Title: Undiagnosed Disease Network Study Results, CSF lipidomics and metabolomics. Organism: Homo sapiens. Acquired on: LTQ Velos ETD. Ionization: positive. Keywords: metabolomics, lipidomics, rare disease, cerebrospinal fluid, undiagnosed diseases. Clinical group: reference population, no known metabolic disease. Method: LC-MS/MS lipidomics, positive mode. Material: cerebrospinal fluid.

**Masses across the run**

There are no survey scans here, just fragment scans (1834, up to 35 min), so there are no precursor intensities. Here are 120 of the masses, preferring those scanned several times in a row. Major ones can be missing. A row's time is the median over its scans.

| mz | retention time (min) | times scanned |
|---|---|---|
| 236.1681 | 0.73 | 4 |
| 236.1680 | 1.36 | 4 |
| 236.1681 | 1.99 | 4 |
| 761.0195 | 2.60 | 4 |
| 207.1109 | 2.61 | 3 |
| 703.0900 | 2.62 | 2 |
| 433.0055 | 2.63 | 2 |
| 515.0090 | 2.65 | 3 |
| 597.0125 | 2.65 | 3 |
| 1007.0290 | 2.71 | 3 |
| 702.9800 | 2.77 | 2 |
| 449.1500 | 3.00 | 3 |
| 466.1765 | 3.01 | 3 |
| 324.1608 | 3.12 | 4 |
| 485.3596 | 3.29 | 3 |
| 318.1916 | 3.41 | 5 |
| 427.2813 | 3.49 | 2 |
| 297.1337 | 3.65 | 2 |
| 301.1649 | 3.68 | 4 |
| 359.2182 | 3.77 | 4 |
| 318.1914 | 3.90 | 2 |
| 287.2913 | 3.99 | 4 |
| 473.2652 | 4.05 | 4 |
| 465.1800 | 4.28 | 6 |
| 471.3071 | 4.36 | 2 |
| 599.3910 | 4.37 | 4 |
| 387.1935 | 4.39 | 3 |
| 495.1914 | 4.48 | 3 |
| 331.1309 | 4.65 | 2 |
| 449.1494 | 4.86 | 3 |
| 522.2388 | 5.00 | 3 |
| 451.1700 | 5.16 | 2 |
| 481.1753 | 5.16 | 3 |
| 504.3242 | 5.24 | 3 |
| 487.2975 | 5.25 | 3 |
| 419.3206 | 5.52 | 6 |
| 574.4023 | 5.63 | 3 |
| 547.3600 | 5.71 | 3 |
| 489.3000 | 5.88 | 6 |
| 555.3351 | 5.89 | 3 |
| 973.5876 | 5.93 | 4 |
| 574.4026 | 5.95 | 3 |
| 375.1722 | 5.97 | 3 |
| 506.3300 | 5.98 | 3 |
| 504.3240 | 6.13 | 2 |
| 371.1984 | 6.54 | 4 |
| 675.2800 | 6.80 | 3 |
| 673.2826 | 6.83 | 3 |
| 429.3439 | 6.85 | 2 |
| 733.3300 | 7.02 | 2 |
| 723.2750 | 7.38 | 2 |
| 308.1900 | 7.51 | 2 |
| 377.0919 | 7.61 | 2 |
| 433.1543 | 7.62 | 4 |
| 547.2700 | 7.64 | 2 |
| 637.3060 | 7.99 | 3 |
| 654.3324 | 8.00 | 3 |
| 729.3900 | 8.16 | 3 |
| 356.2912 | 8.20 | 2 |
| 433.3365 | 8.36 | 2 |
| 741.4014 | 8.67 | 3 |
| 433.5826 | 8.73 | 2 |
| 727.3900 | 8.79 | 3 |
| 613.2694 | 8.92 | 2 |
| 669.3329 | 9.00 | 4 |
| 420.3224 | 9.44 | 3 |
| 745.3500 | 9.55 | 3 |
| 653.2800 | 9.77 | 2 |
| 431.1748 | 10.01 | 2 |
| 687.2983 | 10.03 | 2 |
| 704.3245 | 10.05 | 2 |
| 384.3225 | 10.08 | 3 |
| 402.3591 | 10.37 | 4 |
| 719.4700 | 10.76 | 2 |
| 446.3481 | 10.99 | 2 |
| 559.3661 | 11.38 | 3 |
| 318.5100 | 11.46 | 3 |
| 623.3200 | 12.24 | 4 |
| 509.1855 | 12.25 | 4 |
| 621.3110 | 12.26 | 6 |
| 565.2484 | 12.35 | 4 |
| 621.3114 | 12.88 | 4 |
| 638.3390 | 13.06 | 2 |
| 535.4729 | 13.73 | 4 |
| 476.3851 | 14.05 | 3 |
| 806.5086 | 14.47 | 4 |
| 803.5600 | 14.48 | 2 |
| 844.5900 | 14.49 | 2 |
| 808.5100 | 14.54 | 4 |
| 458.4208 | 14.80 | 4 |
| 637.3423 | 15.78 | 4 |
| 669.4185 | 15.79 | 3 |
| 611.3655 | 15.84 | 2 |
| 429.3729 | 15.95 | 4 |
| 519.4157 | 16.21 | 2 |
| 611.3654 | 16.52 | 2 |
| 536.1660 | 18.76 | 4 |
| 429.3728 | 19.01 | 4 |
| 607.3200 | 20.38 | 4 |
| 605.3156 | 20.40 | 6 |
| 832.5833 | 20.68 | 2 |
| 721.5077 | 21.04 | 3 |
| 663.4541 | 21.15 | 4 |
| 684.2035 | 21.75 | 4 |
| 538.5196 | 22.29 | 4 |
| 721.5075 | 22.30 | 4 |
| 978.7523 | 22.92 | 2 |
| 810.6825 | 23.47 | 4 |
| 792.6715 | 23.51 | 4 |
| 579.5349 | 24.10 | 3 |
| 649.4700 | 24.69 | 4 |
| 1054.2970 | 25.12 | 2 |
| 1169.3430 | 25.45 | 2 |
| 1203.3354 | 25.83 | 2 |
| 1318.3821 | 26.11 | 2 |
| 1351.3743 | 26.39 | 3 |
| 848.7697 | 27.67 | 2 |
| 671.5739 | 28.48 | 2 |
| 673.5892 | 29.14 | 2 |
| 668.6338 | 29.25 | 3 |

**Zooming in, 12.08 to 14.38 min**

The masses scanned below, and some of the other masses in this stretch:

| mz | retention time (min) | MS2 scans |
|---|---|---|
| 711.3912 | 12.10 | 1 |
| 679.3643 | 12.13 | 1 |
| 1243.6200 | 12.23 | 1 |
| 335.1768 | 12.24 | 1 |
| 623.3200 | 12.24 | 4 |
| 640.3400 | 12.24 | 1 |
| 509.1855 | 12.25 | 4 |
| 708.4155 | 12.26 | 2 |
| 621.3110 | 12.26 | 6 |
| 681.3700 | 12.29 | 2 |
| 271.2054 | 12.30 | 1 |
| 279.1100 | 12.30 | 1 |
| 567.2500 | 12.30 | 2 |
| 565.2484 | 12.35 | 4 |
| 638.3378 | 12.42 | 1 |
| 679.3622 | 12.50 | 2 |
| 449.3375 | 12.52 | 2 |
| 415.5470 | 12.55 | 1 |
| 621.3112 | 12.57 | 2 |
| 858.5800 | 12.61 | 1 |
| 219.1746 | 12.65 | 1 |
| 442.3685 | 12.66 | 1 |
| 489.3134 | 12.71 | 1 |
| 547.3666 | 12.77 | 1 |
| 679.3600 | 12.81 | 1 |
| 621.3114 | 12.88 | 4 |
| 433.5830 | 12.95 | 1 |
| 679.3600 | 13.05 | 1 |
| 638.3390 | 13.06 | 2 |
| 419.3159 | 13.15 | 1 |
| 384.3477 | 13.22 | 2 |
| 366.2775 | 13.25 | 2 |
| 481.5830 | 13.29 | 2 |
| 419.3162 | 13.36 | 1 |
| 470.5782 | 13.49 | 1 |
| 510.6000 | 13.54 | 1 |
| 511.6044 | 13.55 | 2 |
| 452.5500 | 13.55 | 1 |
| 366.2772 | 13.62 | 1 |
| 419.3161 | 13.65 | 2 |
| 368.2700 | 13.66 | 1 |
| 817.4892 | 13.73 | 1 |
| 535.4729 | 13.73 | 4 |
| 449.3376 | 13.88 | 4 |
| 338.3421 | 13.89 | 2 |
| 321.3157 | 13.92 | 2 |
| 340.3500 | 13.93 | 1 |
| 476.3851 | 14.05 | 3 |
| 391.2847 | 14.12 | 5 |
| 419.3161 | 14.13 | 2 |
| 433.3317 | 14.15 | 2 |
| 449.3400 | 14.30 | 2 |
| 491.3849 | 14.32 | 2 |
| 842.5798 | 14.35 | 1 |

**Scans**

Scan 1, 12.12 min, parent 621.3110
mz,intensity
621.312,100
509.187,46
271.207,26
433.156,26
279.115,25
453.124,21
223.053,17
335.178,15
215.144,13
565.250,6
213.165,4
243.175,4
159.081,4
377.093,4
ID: Likely formula C33H50O7P2 ([M+H]+, ion C33H51O7P2+). Likely class: Benzene and substituted derivatives.
Peaks: m/z 159.081 C11H11O+; m/z 213.165 C16H21+; m/z 215.144 C15H19O+; m/z 223.053 C11H12O3P+; m/z 243.175 C17H23O+; m/z 271.207 C19H27O+; m/z 279.115 C15H20O3P+; m/z 335.178 C19H28O3P+; m/z 377.093 C15H23O7P2+; m/z 433.156 C19H31O7P2+ (loss of C14H20); m/z 453.124 C21H27O7P2+ (loss of C12H24); m/z 509.187 C25H35O7P2+ (loss of C8H16); m/z 565.250 C29H43O7P2+ (loss of C4H8); m/z 621.312 C33H51O7P2+ (precursor)

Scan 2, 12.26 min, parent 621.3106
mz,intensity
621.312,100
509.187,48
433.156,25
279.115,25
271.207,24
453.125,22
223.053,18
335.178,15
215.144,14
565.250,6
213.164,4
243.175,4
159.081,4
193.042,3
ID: Likely formula C33H50O7P2 ([M+H]+, ion C33H51O7P2+). Likely class: Benzene and substituted derivatives.
Peaks: m/z 159.081 C11H11O+; m/z 213.164 C16H21+; m/z 215.144 C15H19O+; m/z 223.053 C11H12O3P+; m/z 243.175 C17H23O+; m/z 271.207 C19H27O+; m/z 279.115 C15H20O3P+; m/z 335.178 C19H28O3P+; m/z 433.156 C19H31O7P2+ (loss of C14H20); m/z 453.125 C21H27O7P2+ (loss of C12H24); m/z 509.187 C25H35O7P2+ (loss of C8H16); m/z 565.250 C29H43O7P2+ (loss of C4H8); m/z 621.312 C33H51O7P2+ (precursor)

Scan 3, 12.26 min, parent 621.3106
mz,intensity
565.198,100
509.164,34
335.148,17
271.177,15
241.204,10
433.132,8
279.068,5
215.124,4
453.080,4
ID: The ion is C33H51O7P2+. This scan alone may not settle the call. Some main peaks are unassigned, so the spectrum may be mixed.

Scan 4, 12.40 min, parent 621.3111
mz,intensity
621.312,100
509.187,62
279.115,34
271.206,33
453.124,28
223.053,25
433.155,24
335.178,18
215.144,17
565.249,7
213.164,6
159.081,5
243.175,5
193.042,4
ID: Likely formula C33H50O7P2 ([M+H]+, ion C33H51O7P2+). Likely class: Benzene and substituted derivatives.
Peaks: m/z 159.081 C11H11O+; m/z 213.164 C16H21+; m/z 215.144 C15H19O+; m/z 223.053 C11H12O3P+; m/z 243.175 C17H23O+; m/z 271.206 C19H27O+; m/z 279.115 C15H20O3P+; m/z 335.178 C19H28O3P+; m/z 433.155 C19H31O7P2+ (loss of C14H20); m/z 453.124 C21H27O7P2+ (loss of C12H24); m/z 509.187 C25H35O7P2+ (loss of C8H16); m/z 565.249 C29H43O7P2+ (loss of C4H8); m/z 621.312 C33H51O7P2+ (precursor)

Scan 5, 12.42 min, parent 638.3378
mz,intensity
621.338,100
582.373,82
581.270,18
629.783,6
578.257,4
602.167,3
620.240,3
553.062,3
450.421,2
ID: Best ion formula, uncertain: C33H54NO7P2+. Another ion of the same compound would help confirm this.
Peaks: m/z 581.270 C29H45NO7P2+•; m/z 621.338 C33H53NO6P2+•

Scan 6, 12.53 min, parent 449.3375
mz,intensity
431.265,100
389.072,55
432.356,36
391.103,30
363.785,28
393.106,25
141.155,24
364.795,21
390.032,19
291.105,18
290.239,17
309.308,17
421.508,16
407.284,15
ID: The ion is C26H45N2O4+. This scan alone may not settle the call. Some main peaks are unassigned, so the spectrum may be mixed.

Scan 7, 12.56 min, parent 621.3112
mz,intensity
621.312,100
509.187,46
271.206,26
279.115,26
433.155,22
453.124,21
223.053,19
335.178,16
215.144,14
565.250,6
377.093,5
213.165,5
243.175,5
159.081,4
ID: Likely formula C33H50O7P2 ([M+H]+, ion C33H51O7P2+).
Peaks: m/z 159.081 C11H11O+; m/z 213.165 C16H21+; m/z 215.144 C15H19O+; m/z 223.053 C11H12O3P+; m/z 243.175 C17H23O+; m/z 271.206 C19H27O+; m/z 279.115 C15H20O3P+; m/z 335.178 C19H28O3P+; m/z 377.093 C15H23O7P2+; m/z 433.155 C19H31O7P2+ (loss of C14H20); m/z 453.124 C21H27O7P2+ (loss of C12H24); m/z 509.187 C25H35O7P2+ (loss of C8H16); m/z 565.250 C29H43O7P2+ (loss of C4H8); m/z 621.312 C33H51O7P2+ (precursor)

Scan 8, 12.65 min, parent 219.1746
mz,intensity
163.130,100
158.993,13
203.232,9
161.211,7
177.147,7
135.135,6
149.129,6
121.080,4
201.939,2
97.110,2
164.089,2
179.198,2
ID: Best ion formula, uncertain: C15H23O+. This scan alone may not settle the call. Some main peaks are unassigned, so the spectrum may be mixed.

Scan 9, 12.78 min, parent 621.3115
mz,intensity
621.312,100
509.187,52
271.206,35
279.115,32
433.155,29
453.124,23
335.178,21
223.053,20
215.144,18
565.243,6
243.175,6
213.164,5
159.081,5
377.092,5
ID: Likely formula C33H50O7P2 ([M+H]+, ion C33H51O7P2+). Likely class: Benzene and substituted derivatives.
Peaks: m/z 159.081 C11H11O+; m/z 213.164 C16H21+; m/z 215.144 C15H19O+; m/z 223.053 C11H12O3P+; m/z 243.175 C17H23O+; m/z 271.206 C19H27O+; m/z 279.115 C15H20O3P+; m/z 335.178 C19H28O3P+; m/z 377.092 C15H23O7P2+; m/z 433.155 C19H31O7P2+ (loss of C14H20); m/z 453.124 C21H27O7P2+ (loss of C12H24); m/z 509.187 C25H35O7P2+ (loss of C8H16); m/z 621.312 C33H51O7P2+ (precursor)

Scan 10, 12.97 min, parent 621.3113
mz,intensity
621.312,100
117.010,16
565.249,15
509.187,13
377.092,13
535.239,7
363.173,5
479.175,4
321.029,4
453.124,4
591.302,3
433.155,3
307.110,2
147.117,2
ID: Likely formula C33H50O7P2 ([M+H]+, ion C33H51O7P2+). This scan alone may not settle the call.
Peaks: m/z 147.117 C11H15+; m/z 307.110 C16H20O4P+; m/z 321.029 C11H15O7P2+; m/z 363.173 C20H28O4P+; m/z 377.092 C15H23O7P2+; m/z 433.155 C19H31O7P2+ (loss of C14H20); m/z 453.124 C21H27O7P2+ (loss of C12H24); m/z 479.175 C24H33O6P2+ (loss of C9H18O); m/z 509.187 C25H35O7P2+ (loss of C8H16); m/z 535.239 C28H41O6P2+ (loss of C5H10O); m/z 565.249 C29H43O7P2+ (loss of C4H8); m/z 591.302 C32H49O6P2+ (loss of CH2O); m/z 621.312 C33H51O7P2+ (precursor)
Structure candidates for C33H50O7P2 [M+H]+, most likely first: CC(C)(C)c1ccc(OP2OCC3(CO2)COP(=O)(Oc2ccc(C(C)(C)C)cc2C(C)(C)C)OC3)c(C(C)(C)C)c1 (26%); CC(C)(C)c1ccc(OP2(=O)OCC3(CO2)COP(=O)(c2ccc(C(C)(C)C)cc2C(C)(C)C)OC3)c(C(C)(C)C)c1 (in silico) (3%); none of these (71%)

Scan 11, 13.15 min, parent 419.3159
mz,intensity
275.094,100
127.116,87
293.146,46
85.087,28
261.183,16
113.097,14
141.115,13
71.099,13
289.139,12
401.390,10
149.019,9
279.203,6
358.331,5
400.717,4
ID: Best ion formula, uncertain: C26H43O4+. Some main peaks are unassigned, so the spectrum may be mixed.

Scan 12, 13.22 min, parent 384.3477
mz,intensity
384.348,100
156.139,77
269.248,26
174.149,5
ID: Likely formula C23H45NO3 ([M+H]+, ion C23H46NO3+).
Peaks: m/z 156.139 C9H18NO+; m/z 174.149 C9H20NO2+; m/z 269.248 C17H33O2+ (loss of C6H13NO); m/z 384.348 C23H46NO3+ (precursor)

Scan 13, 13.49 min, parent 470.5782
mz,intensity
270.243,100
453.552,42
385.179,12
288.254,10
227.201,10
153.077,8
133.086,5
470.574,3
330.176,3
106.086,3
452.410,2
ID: Losses from the precursor: NH3 to 453.552. Fragments with one fitting formula: 153.077 C6H9N4O+. No confident formula. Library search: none.

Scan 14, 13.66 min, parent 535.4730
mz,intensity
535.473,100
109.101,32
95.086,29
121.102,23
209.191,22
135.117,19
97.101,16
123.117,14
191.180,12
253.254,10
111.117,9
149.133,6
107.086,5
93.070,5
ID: The ion is C34H63O4+. Likely class: Glycerolipids.
Peaks: m/z 93.070 C7H9+; m/z 95.086 C7H11+; m/z 97.101 C7H13+; m/z 107.086 C8H11+; m/z 109.101 C8H13+; m/z 111.117 C8H15+; m/z 121.102 C9H13+; m/z 123.117 C9H15+; m/z 135.117 C10H15+; m/z 149.133 C11H17+; m/z 191.180 C14H23+; m/z 209.191 C14H25O+; m/z 253.254 C17H33O+; m/z 535.473 C34H63O4+ (precursor)

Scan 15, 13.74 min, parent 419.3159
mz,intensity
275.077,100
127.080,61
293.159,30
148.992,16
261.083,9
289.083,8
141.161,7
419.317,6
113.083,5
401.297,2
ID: The ion is C26H43O4+. This scan alone may not settle the call. Some main peaks are unassigned, so the spectrum may be mixed.

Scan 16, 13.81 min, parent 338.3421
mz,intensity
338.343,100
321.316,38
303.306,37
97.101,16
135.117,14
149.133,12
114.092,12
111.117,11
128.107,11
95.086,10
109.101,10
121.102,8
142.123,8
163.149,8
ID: C22H43NO, seen as [M+H]+: FA 22:1 amide. Class: fatty acid amide.
Peaks: m/z 97.101 C7H13+; m/z 109.101 C8H13+; m/z 111.117 C8H15+; m/z 114.092 C6H12NO+; m/z 121.102 C9H13+; m/z 128.107 C7H14NO+; m/z 135.117 C10H15+; m/z 142.123 C8H16NO+ (loss of C14H28); m/z 149.133 C11H17+; m/z 163.149 C12H19+; m/z 303.306 C22H39+ (loss of H2O + NH3); m/z 321.316 C22H41O+ (loss of NH3); m/z 338.343 C22H44NO+ (precursor)

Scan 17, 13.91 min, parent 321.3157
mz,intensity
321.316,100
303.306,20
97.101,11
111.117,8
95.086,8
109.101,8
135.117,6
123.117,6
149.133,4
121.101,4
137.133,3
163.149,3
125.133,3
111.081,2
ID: Appears at about the same time as scan 16, and the two masses fit one molecule, C22H43NO, as [M+H]+ there and [M+H-NH3]+ here. So this ion is probably C22H41O+.
Peaks: m/z 95.086 C7H11+; m/z 97.101 C7H13+; m/z 109.101 C8H13+; m/z 111.081 C7H11O+; m/z 111.117 C8H15+; m/z 121.101 C9H13+; m/z 123.117 C9H15+ (loss of C13H26O); m/z 125.133 C9H17+ (loss of C13H24O); m/z 135.117 C10H15+ (loss of C12H26O); m/z 137.133 C10H17+ (loss of C12H24O); m/z 149.133 C11H17+ (loss of C11H24O); m/z 163.149 C12H19+ (loss of C10H22O); m/z 303.306 C22H39+ (loss of H2O); m/z 321.316 C22H41O+ (precursor)

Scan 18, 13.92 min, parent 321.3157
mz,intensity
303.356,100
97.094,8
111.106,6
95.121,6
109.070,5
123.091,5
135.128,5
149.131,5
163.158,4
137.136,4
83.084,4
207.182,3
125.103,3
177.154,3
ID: Comes out with scan 16, and the two masses fit one molecule, C22H43NO, as [M+H]+ there and [M+H-NH3]+ here. That would make the ion C22H41O+.

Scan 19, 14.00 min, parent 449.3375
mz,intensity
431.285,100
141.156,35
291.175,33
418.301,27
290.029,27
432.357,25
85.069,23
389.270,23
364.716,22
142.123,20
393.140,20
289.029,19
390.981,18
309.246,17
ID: Best ion formula, uncertain: C26H45N2O4+. This scan alone may not settle the call. Some main peaks are unassigned, so the spectrum may be mixed.

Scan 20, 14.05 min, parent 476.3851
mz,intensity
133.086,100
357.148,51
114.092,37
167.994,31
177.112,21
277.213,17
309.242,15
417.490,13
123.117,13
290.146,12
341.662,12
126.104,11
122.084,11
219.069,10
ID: Fragments with one fitting formula: 133.086 C6H13O3+, 123.117 C9H15+, 114.092 C6H12NO+. No confident formula. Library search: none.

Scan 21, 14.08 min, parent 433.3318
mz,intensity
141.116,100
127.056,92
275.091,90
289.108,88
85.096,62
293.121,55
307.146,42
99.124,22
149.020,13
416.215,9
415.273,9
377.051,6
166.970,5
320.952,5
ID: The ion is C27H45O4+. This scan alone may not settle the call. Some main peaks are unassigned, so the spectrum may be mixed.

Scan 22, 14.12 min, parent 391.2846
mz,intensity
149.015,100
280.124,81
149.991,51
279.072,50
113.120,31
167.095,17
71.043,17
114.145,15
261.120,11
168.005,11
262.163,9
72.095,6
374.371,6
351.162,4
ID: Best ion formula, uncertain: C24H39O4+. This scan alone may not settle the call. Some main peaks are unassigned, so the spectrum may be mixed.

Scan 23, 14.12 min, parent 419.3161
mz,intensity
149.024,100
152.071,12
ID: Likely formula C26H42O4 ([M+H]+, ion C26H43O4+). Likely class: Benzene and substituted derivatives.
Peaks: m/z 149.024 C8H5O3+

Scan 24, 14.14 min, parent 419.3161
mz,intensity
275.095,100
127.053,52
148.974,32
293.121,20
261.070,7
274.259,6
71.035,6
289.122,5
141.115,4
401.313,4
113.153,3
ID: The ion is C26H43O4+. This scan alone may not settle the call. Some main peaks are unassigned, so the spectrum may be mixed.

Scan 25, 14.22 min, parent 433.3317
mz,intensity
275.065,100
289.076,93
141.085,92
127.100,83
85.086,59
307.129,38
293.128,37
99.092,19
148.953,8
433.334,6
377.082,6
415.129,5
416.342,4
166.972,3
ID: Best ion formula, uncertain: C27H45O4+. This scan alone may not settle the call. Some main peaks are unassigned, so the spectrum may be mixed.

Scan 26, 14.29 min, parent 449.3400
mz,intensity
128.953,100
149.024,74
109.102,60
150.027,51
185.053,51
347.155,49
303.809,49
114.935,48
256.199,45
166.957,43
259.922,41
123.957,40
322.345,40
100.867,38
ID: Best ion formula, uncertain: C26H45N2O4+. This scan alone may not settle the call.

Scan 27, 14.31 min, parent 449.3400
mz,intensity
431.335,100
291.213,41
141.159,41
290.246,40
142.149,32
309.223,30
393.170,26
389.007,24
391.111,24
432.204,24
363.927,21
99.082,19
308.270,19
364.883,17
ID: Best ion formula, uncertain: C26H45N2O4+. This scan alone may not settle the call. Some main peaks are unassigned, so the spectrum may be mixed.

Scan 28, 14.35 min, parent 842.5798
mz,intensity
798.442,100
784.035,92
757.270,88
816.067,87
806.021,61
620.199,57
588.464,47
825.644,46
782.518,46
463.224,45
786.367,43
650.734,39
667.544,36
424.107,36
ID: Best ion formula, uncertain: C50H76N5O6+. Another ion of the same compound would help confirm this.

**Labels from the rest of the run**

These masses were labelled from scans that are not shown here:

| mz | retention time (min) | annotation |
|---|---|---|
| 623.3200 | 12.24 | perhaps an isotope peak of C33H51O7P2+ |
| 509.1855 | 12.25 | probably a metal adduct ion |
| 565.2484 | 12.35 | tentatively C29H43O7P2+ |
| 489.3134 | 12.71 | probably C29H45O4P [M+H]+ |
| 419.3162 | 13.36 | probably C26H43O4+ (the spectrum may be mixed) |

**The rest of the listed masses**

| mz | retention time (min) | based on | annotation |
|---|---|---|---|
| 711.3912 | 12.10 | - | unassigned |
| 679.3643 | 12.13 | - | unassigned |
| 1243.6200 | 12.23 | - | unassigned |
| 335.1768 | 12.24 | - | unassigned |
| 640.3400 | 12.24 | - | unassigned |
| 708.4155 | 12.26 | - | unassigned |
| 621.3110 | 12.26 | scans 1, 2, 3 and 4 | probably C33H50O7P2 [M+H]+ |
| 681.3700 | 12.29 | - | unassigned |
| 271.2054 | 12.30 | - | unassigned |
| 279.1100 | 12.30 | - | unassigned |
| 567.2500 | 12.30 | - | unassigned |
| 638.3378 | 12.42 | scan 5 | tentatively C33H54NO7P2+ |
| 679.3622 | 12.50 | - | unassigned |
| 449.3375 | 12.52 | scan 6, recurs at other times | probably C26H45N2O4+ (the spectrum may be mixed) (perhaps background, or a peak's tail) |
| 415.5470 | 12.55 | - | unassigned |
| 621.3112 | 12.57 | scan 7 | probably C33H50O7P2 [M+H]+ |
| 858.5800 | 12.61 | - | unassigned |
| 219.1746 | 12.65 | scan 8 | tentatively C15H23O+ (the spectrum may be mixed) |
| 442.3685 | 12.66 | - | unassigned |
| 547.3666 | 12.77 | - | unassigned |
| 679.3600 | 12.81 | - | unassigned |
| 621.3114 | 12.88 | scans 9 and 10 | probably C33H50O7P2 [M+H]+ |
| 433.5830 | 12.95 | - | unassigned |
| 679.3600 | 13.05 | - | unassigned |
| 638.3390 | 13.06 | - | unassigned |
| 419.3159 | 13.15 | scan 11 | tentatively C26H43O4+ (the spectrum may be mixed) |
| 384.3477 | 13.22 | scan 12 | probably C23H45NO3 [M+H]+ |
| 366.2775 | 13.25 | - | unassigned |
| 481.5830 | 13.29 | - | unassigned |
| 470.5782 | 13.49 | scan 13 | unassigned |
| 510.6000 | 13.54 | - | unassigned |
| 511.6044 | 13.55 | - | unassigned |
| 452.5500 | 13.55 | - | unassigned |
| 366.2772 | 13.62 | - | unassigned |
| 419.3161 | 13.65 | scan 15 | probably C26H43O4+ (the spectrum may be mixed) |
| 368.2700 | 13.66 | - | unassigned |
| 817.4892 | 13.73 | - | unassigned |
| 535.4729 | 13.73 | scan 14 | C34H63O4+ |
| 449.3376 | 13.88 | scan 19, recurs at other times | tentatively C26H45N2O4+ (the spectrum may be mixed) (perhaps background, or a peak's tail) |
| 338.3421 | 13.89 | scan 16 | putatively FA 22:1 amide, C22H43NO [M+H]+, usually a lab contaminant |
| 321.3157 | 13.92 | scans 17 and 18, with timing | probably [M+H-NH3]+ of the molecule that gives 338.3421 (putatively FA 22:1 amide), usually a lab contaminant |
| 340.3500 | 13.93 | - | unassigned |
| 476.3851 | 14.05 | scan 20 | unassigned |
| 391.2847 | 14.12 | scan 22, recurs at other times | tentatively C24H39O4+ (the spectrum may be mixed) (perhaps background, or a peak's tail) |
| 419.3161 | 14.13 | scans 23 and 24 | probably C26H42O4 [M+H]+ |
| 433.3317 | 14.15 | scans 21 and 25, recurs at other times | probably C27H45O4+ (the spectrum may be mixed) (perhaps background, or a peak's tail) |
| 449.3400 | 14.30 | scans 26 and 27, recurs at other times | tentatively C26H45N2O4+ (perhaps background, or a peak's tail) |
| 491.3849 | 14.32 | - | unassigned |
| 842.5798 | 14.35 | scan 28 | tentatively C50H76N5O6+ |

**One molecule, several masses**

- At 13.89 min, 2 masses probably come from one molecule, putatively FA 22:1 amide (C22H43NO), usually a lab contaminant: 338.3421 [M+H]+ and 321.3157 [M+H-NH3]+.